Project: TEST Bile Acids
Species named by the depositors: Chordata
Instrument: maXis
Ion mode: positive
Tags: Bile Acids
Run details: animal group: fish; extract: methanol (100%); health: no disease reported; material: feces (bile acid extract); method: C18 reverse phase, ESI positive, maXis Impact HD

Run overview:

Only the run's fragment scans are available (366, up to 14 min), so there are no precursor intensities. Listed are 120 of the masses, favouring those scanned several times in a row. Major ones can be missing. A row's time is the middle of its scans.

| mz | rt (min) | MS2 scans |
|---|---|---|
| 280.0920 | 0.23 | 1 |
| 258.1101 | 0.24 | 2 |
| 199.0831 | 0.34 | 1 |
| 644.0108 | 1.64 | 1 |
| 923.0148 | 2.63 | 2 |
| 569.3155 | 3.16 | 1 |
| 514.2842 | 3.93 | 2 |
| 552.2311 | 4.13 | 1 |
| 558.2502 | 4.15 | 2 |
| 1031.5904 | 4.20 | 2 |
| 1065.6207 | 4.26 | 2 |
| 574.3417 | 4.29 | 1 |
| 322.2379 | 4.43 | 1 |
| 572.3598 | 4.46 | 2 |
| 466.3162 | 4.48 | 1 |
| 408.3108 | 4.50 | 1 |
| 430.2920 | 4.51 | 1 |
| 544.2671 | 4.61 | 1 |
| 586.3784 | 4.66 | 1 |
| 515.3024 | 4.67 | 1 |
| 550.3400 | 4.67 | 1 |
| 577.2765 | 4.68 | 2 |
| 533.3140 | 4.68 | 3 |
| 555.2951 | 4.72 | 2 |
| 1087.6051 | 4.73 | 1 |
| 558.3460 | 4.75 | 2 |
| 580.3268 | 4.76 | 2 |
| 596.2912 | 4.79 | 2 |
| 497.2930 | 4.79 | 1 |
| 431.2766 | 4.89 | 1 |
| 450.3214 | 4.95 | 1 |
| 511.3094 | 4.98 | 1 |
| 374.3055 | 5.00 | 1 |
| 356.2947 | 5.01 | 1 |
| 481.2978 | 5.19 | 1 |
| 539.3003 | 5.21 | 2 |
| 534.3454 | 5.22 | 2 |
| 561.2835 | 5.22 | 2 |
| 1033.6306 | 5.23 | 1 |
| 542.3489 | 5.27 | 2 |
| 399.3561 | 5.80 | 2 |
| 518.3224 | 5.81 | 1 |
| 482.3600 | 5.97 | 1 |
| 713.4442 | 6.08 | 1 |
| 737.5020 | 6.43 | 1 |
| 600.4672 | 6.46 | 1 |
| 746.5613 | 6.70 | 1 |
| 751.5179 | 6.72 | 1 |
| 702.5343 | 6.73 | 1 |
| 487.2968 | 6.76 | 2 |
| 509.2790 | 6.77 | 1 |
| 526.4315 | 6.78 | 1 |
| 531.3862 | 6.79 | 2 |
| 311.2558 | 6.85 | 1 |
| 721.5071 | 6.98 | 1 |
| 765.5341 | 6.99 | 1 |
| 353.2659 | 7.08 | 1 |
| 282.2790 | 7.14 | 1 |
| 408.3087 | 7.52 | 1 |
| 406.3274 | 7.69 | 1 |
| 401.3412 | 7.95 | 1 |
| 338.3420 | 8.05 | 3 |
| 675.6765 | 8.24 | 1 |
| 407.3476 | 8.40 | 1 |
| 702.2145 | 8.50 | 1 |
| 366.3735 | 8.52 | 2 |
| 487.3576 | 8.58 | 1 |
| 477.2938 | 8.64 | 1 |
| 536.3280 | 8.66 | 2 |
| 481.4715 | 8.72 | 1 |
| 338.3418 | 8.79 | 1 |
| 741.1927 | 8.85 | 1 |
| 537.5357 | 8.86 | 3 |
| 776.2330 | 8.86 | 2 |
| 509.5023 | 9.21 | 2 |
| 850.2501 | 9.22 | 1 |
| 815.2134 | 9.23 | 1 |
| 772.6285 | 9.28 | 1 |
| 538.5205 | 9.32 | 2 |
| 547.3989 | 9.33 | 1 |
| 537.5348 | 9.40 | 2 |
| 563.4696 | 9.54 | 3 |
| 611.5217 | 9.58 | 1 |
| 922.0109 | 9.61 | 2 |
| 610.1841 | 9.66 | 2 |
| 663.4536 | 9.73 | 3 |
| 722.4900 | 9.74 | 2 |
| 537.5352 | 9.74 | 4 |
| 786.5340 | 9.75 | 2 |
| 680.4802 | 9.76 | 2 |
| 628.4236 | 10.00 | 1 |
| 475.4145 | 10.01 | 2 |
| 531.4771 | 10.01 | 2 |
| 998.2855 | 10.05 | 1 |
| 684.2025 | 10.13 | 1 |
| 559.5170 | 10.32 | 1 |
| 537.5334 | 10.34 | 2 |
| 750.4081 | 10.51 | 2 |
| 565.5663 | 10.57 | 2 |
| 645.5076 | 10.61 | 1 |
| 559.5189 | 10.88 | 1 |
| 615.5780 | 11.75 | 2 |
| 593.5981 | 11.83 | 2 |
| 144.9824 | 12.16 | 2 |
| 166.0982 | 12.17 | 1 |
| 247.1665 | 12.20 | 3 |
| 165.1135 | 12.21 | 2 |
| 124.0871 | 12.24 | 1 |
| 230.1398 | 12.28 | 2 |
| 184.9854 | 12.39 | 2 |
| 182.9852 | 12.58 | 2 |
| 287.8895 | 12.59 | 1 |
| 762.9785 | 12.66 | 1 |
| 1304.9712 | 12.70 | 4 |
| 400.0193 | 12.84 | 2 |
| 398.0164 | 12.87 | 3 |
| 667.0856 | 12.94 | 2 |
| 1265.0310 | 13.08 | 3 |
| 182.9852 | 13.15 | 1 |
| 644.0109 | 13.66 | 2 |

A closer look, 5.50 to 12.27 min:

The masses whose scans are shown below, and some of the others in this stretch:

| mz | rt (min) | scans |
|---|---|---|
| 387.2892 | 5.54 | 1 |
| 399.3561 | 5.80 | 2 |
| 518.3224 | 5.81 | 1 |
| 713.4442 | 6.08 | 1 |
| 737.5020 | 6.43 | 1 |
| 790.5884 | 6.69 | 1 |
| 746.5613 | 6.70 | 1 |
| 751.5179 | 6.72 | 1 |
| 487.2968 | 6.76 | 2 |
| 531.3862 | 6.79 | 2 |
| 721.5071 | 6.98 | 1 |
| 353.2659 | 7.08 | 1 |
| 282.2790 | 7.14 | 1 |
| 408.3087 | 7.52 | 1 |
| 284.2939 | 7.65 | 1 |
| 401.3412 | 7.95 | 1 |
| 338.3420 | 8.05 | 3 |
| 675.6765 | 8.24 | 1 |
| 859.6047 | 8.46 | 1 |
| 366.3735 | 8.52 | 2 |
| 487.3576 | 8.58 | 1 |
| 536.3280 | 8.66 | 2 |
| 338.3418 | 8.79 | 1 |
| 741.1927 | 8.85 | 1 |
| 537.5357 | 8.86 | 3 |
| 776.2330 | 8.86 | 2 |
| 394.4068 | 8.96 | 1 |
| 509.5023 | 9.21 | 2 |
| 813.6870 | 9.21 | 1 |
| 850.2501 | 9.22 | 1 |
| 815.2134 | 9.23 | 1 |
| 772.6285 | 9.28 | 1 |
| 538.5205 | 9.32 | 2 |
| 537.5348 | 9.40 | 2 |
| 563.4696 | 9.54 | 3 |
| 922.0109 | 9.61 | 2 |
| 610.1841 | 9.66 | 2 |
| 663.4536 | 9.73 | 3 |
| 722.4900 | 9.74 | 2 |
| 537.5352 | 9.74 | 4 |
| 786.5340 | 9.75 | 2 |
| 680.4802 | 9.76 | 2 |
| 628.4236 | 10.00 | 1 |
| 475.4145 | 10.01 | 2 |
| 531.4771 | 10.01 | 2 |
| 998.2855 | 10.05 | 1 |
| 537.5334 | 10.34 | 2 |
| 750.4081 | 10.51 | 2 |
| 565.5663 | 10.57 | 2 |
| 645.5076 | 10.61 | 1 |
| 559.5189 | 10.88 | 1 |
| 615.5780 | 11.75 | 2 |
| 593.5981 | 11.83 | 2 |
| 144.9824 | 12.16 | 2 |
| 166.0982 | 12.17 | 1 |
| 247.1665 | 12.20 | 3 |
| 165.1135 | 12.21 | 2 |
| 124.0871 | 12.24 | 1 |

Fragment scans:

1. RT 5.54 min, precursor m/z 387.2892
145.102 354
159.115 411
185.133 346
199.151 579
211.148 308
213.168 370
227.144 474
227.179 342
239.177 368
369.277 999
The ion is C25H39O3+. This scan alone may not settle the call.

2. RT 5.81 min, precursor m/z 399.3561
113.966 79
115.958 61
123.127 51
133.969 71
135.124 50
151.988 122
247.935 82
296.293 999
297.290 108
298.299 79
Tentative composition C23H47N2O3+. This scan alone may not settle the call.

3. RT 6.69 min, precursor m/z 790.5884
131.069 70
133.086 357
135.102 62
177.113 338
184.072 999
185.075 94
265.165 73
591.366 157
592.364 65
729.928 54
Low-mass fragments fit 135.102 C6H15O3+, 133.086 C6H13O3+.

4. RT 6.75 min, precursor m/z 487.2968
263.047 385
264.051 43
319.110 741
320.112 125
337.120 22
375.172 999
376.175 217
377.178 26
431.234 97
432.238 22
[M+H]+ of C29H43O4P; best candidate, uncertain: CC(C)(C)c1cc2c(c(C(C)(C)C)c1)OP(=O)(O)Oc1c(cc(C(C)(C)C)cc1C(C)(C)C)C2. Likely class: Organic phosphoric acids and derivatives.
Possible structures for C29H43O4P [M+H]+ (probability): CC(C)(C)c1cc2c(c(C(C)(C)C)c1)OP(=O)(O)Oc1c(cc(C(C)(C)C)cc1C(C)(C)C)C2: 0.53; CC(C)(C)c1ccc2c(C(C)(C)C)c1Cc1c(C(C)(C)C)ccc(c1C(C)(C)C)OP(=O)(O)O2: 0.04; COP1(=O)Oc2c(cc(C(C)(C)C)cc2C(C)(C)C)-c2cc(C(C)(C)C)cc(C(C)(C)C)c2O1: 0.04; CC(C)(C)c1cc2c(c(C(C)(C)C)c1)Cc1c(cc(C(C)(C)C)cc1C(C)(C)C)OP(=O)(O)O2: 0.04; other: 0.35

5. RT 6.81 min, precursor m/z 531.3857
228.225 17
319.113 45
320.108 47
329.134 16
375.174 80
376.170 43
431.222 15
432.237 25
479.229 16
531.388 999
Tentative composition C27H56NaO8+. This ion alone may not settle the call.

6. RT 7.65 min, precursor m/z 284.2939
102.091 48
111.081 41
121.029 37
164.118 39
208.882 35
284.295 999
Tentative composition C18H38NO+.

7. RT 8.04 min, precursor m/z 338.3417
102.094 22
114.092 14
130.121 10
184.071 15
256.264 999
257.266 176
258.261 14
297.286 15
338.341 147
[M+H]+ of C22H43NO; probably N-cyclohexylhexadecanamide, CCCCCCCCCCCCCCCC(=O)NC1CCCCC1 or a near isomer.

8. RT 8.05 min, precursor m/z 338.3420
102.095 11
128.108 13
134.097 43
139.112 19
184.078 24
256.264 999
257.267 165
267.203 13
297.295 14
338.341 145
[M+H]+ of C22H43NO; probably N-cyclohexylhexadecanamide, CCCCCCCCCCCCCCCC(=O)NC1CCCCC1 or a near isomer. Likely class: Fatty Acyls.

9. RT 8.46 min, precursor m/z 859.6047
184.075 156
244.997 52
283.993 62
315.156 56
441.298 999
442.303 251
The ion is C52H84NaO8+. Likely class: Benzene and substituted derivatives.

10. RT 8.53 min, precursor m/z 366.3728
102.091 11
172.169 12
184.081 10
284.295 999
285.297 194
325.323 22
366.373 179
[M+H]+ of C24H47NO; probably N-cyclohexyloctadecanamide, CCCCCCCCCCCCCCCCCC(=O)NC1CCCCC1 or a near isomer.

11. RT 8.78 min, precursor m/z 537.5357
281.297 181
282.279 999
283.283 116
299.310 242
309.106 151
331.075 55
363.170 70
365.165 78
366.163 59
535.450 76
C34H69N2O2+; most likely C34H68N2O2 as [M+H]+. No structure assigned. This scan alone may not settle the call.
Possible structures for C34H68N2O2 [M+H]+ (probability): N-[2-(hexadecanoylamino)ethyl]hexadecanamide, CCCCCCCCCCCCCCCC(=O)NCCNC(=O)CCCCCCCCCCCCCCC: 0.41; 2-hexyl-N-[2-(2-hexyldecanoylamino)ethyl]decanamide, CCCCCCCCC(CCCCCC)C(=O)NCCNC(=O)C(CCCCCC)CCCCCCCC: 0.04; other: 0.55

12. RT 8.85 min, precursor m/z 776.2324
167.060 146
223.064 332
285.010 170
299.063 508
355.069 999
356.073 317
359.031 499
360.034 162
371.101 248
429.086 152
Likely siloxane background ion.

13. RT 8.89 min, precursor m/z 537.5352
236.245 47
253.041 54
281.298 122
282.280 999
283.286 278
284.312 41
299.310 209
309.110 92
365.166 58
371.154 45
C34H69N2O2+; most likely C34H68N2O2 as [M+H]+. No structure assigned. This scan alone may not settle the call.
Possible structures for C34H68N2O2 [M+H]+ (probability): N-[2-(hexadecanoylamino)ethyl]hexadecanamide, CCCCCCCCCCCCCCCC(=O)NCCNC(=O)CCCCCCCCCCCCCCC: 0.41; 2-hexyl-N-[2-(2-hexyldecanoylamino)ethyl]decanamide, CCCCCCCCC(CCCCCC)C(=O)NCCNC(=O)C(CCCCCC)CCCCCCCC: 0.04; other: 0.55

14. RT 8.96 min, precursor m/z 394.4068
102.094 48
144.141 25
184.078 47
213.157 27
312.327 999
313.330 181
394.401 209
C26H52NO+; most likely C26H51NO as [M+H]+. No structure assigned.
Possible structures for C26H51NO [M+H]+ (probability): CCCCCCCCCCCCCCCCCCCC(=O)NC1CCCCC1 (in silico): 0.17; other: 0.83

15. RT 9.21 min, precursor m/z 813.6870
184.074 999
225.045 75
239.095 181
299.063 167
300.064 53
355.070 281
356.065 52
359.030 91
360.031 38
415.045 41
[M+H]+ of SM 42:2;O2, C47H93N2O6P (rule-based lipid annotation).

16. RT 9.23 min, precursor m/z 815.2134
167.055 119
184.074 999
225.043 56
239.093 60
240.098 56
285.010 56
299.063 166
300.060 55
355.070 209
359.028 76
Likely siloxane background ion. This scan alone may not settle the call.

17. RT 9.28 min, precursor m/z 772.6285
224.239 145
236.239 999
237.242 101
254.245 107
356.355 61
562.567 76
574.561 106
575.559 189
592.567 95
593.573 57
The ion is C44H86NO9+.

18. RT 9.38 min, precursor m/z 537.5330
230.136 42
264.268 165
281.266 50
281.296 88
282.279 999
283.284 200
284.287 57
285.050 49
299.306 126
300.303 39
C34H69N2O2+; most likely C34H68N2O2 as [M+H]+. No structure assigned. This scan alone may not settle the call.
Possible structures for C34H68N2O2 [M+H]+ (probability): N-[2-(hexadecanoylamino)ethyl]hexadecanamide, CCCCCCCCCCCCCCCC(=O)NCCNC(=O)CCCCCCCCCCCCCCC: 0.47; other: 0.53

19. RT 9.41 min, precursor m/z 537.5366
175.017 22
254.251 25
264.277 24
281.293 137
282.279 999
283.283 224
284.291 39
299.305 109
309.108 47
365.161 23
[M+H]+ of C34H68N2O2; a weak lead is N-(1-amino-3-hydroxyoctadec-4-en-2-yl)hexadecanamide, CCCCCCCCCCCCCC=CC(O)C(CN)NC(=O)CCCCCCCCCCCCCCC or something close to it. This scan alone may not settle the call.

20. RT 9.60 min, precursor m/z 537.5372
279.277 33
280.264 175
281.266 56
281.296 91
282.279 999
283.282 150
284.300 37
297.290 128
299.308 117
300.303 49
C34H69N2O2+; most likely C34H68N2O2 as [M+H]+. No structure assigned.
Possible structures for C34H68N2O2 [M+H]+ (probability): N-[2-(hexadecanoylamino)ethyl]hexadecanamide, CCCCCCCCCCCCCCCC(=O)NCCNC(=O)CCCCCCCCCCCCCCC: 0.50; other: 0.50

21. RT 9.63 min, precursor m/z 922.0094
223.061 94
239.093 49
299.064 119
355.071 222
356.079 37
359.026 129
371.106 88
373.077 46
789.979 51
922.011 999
Likely siloxane background ion. This scan alone may not settle the call.

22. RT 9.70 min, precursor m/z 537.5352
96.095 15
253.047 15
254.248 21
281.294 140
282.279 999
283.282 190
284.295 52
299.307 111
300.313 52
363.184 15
[M+H]+ of C34H68N2O2; a weak lead is N-[2-(hexadecanoylamino)ethyl]hexadecanamide, CCCCCCCCCCCCCCCC(=O)NCCNC(=O)CCCCCCCCCCCCCCC or something close to it.

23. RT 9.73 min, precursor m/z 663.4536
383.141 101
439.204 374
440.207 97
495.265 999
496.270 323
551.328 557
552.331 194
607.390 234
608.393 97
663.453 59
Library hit: Tris(2,4-di-tert-butylphenyl)phosphate; C42H63O4P; [M+H]+; CC(C)(C)c1ccc(OP(=O)(Oc2ccc(C(C)(C)C)cc2C(C)(C)C)Oc2ccc(C(C)(C)C)cc2C(C)(C)C)c(C(C)(C)C)c1.

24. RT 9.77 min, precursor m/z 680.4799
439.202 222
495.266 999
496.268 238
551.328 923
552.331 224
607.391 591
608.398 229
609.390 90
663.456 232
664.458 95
Comes out with scan 23, and together they fit one molecule, C42H63O4P, as [M+H]+ there and [M+NH4]+ here. Likely Tris(2,4-di-tert-butylphenyl)phosphate, CC(C)(C)c1ccc(OP(=O)(Oc2ccc(C(C)(C)C)cc2C(C)(C)C)Oc2ccc(C(C)(C)C)cc2C(C)(C)C)c(C(C)(C)C)c1 (C42H63O4P, [M+NH4]+).
Possible structures for C42H63O4P [M+NH4]+ (probability): Tris(2,4-di-tert-butylphenyl)phosphate, CC(C)(C)c1ccc(OP(=O)(Oc2ccc(C(C)(C)C)cc2C(C)(C)C)Oc2ccc(C(C)(C)C)cc2C(C)(C)C)c(C(C)(C)C)c1: 0.80; other: 0.20

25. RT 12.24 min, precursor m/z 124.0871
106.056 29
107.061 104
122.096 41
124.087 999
C6H10N3+; most likely C6H9N3 as [M+H]+. No structure assigned.
Possible structures for C6H9N3 [M+H]+ (probability): benzene-1,3,5-triamine, Nc1cc(N)cc(N)c1: 0.31; benzene-1,2,4-triamine, Nc1ccc(N)c(N)c1: 0.18; other: 0.51

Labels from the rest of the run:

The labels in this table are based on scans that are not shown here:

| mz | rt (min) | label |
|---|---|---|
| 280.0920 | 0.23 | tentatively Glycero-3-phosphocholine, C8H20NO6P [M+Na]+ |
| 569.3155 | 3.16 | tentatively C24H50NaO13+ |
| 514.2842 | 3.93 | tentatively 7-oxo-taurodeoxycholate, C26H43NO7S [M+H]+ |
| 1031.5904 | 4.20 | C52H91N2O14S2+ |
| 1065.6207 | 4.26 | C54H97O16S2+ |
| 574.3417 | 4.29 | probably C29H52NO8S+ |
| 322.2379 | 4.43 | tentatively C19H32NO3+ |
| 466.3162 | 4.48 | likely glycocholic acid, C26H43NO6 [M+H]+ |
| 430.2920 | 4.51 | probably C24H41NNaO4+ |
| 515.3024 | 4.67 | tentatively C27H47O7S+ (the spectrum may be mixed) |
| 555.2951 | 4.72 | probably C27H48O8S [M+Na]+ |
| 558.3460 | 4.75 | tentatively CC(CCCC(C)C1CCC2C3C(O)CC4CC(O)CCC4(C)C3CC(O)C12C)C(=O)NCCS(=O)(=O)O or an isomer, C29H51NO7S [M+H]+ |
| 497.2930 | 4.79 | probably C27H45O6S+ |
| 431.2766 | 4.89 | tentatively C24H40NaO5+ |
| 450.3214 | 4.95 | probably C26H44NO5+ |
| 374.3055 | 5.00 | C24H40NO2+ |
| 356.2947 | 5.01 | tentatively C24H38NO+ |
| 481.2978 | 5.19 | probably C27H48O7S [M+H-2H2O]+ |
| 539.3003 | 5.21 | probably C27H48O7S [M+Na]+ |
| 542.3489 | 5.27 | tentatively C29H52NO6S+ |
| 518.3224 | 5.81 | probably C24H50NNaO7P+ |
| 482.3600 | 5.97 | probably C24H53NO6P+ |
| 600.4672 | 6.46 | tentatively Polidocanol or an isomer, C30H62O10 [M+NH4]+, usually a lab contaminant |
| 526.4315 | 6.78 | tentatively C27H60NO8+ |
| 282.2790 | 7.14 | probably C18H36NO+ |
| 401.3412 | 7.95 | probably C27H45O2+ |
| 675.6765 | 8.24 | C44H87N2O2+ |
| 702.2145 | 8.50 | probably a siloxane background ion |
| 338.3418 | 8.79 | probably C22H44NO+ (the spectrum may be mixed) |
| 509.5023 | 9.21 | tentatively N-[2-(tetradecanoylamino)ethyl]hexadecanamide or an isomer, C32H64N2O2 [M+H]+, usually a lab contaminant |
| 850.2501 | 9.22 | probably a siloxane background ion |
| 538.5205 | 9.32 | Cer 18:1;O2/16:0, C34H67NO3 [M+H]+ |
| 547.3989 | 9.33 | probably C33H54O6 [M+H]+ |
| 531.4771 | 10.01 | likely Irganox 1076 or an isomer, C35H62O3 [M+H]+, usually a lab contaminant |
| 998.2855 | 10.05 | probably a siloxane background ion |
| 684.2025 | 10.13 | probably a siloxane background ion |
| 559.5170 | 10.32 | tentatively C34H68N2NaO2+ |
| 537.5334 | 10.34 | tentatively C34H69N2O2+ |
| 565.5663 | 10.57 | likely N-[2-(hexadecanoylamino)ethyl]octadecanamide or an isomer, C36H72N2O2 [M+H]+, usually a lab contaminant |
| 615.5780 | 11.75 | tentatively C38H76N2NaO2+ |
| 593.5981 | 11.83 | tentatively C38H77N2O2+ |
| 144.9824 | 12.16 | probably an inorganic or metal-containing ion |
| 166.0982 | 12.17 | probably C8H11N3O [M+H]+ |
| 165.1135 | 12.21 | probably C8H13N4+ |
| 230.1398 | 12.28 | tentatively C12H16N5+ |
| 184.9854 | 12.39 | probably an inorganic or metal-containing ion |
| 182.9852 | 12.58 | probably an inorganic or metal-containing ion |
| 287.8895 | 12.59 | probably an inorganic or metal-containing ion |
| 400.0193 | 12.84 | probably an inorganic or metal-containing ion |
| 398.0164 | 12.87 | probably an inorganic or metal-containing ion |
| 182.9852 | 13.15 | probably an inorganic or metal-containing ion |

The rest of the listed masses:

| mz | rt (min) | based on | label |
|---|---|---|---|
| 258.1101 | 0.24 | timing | probably [M+H]+ of the molecule that gives 280.0920 (tentatively Glycero-3-phosphocholine) |
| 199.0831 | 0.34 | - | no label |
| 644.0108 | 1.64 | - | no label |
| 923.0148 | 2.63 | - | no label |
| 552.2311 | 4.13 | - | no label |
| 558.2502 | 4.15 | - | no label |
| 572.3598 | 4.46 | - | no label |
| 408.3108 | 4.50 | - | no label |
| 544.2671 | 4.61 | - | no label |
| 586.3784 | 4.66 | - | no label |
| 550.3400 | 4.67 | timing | probably [M+NH4]+ of the molecule that gives 555.2951 (C27H48O8S) |
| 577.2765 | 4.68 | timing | probably [M+2Na-H]+ of the molecule that gives 555.2951 (C27H48O8S) |
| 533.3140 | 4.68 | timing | probably [M+H]+ of the molecule that gives 555.2951 (C27H48O8S) |
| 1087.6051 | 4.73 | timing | probably [2M+Na]+ of the molecule that gives 555.2951 (C27H48O8S) |
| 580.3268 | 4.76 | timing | probably [M+Na]+ of the molecule that gives 558.3460 (C29H51NO7S) |
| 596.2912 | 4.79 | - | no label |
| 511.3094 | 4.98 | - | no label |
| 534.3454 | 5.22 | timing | probably [M+NH4]+ of the molecule that gives 539.3003 (C27H48O7S) |
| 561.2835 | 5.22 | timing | probably [M+2Na-H]+ of the molecule that gives 539.3003 (C27H48O7S) |
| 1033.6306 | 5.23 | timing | probably [2M+H]+ of the molecule that gives 481.2978 (C27H48O7S) |
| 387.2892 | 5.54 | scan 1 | probably C25H39O3+ |
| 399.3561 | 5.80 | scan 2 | tentatively C23H47N2O3+ |
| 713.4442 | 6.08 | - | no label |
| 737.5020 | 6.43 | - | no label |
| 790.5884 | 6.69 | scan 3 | no label |
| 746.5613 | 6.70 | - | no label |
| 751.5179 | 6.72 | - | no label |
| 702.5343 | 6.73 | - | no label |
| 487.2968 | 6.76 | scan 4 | tentatively CC(C)(C)c1cc2c(c(C(C)(C)C)c1)OP(=O)(O)Oc1c(cc(C(C)(C)C)cc1C(C)(C)C)C2, C29H43O4P [M+H]+, usually a lab contaminant |
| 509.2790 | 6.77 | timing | probably [M+Na]+ of the molecule that gives 487.2968 (C29H43O4P), usually a lab contaminant |
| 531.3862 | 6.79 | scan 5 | tentatively C27H56NaO8+ |
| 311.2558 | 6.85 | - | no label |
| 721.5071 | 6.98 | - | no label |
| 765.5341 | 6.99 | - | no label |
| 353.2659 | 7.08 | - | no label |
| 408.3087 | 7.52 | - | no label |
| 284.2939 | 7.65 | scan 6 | tentatively C18H38NO+ |
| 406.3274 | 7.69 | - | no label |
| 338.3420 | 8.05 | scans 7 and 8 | likely N-cyclohexylhexadecanamide or an isomer, C22H43NO [M+H]+, usually a lab contaminant |
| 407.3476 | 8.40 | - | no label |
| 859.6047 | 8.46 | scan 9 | C52H84NaO8+ |
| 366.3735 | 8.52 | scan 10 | likely N-cyclohexyloctadecanamide or an isomer, C24H47NO [M+H]+, usually a lab contaminant |
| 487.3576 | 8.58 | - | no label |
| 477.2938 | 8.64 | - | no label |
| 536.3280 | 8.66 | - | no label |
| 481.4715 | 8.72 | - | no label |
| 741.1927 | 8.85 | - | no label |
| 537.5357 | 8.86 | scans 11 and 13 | probably C34H68N2O2 [M+H]+ |
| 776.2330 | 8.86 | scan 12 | probably a siloxane background ion |
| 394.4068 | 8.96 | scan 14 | probably C26H51NO [M+H]+ |
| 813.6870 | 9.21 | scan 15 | SM 42:2;O2, C47H93N2O6P [M+H]+ |
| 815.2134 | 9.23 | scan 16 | probably a siloxane background ion |
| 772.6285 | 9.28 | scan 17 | probably C44H86NO9+ |
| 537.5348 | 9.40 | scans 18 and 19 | tentatively N-(1-amino-3-hydroxyoctadec-4-en-2-yl)hexadecanamide or an isomer, C34H68N2O2 [M+H]+ |
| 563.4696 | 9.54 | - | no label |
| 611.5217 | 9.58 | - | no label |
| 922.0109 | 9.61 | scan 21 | probably a siloxane background ion |
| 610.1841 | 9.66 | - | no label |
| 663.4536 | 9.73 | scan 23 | putatively Tris(2,4-di-tert-butylphenyl)phosphate, C42H63O4P [M+H]+, usually a lab contaminant |
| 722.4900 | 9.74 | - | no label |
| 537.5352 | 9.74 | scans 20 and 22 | tentatively N-[2-(hexadecanoylamino)ethyl]hexadecanamide or an isomer, C34H68N2O2 [M+H]+, usually a lab contaminant |
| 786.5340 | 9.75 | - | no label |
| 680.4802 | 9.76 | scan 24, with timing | probably [M+NH4]+ of the molecule that gives 663.4536 (putatively Tris(2,4-di-tert-butylphenyl)phosphate), usually a lab contaminant |
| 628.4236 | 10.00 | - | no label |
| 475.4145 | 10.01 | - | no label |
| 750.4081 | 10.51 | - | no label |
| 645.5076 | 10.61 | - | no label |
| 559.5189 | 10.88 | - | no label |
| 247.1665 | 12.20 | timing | probably [2M+H]+ of the molecule that gives 124.0871 (C6H9N3) |
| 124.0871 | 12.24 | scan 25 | probably C6H9N3 [M+H]+ |
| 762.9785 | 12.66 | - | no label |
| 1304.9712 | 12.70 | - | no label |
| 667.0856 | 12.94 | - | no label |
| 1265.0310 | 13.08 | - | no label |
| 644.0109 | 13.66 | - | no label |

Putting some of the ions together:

- At 0.23 min, 2 masses probably come from one molecule, tentatively Glycero-3-phosphocholine (C8H20NO6P): 280.0920 [M+Na]+ and 258.1101 [M+H]+.
- At 4.72 min, 5 masses probably come from one molecule, C27H48O8S: 555.2951 [M+Na]+, 533.3140 [M+H]+, 550.3400 [M+NH4]+, 577.2765 [M+2Na-H]+ and 1087.6051 [2M+Na]+.
- At 4.75 min, 2 masses probably come from one molecule, tentatively CC(CCCC(C)C1CCC2C3C(O)CC4CC(O)CCC4(C)C3CC(O)C12C)C(=O)NCCS(=O)(=O)O or an isomer (C29H51NO7S): 558.3460 [M+H]+ and 580.3268 [M+Na]+.
- At 5.19 min, 2 masses probably come from one molecule, C27H48O7S: 481.2978 [M+H-2H2O]+ and 1033.6306 [2M+H]+.
- At 5.21 min, 3 masses probably come from one molecule, C27H48O7S: 539.3003 [M+Na]+, 534.3454 [M+NH4]+ and 561.2835 [M+2Na-H]+.
- At 6.76 min, 2 masses probably come from one molecule, tentatively CC(C)(C)c1cc2c(c(C(C)(C)C)c1)OP(=O)(O)Oc1c(cc(C(C)(C)C)cc1C(C)(C)C)C2 (C29H43O4P), usually a lab contaminant: 487.2968 [M+H]+ and 509.2790 [M+Na]+.
- At 9.73 min, 2 masses probably come from one molecule, putatively Tris(2,4-di-tert-butylphenyl)phosphate (C42H63O4P), usually a lab contaminant: 663.4536 [M+H]+ and 680.4802 [M+NH4]+.
- At 12.24 min, 2 masses probably come from one molecule, C6H9N3: 124.0871 [M+H]+ and 247.1665 [2M+H]+.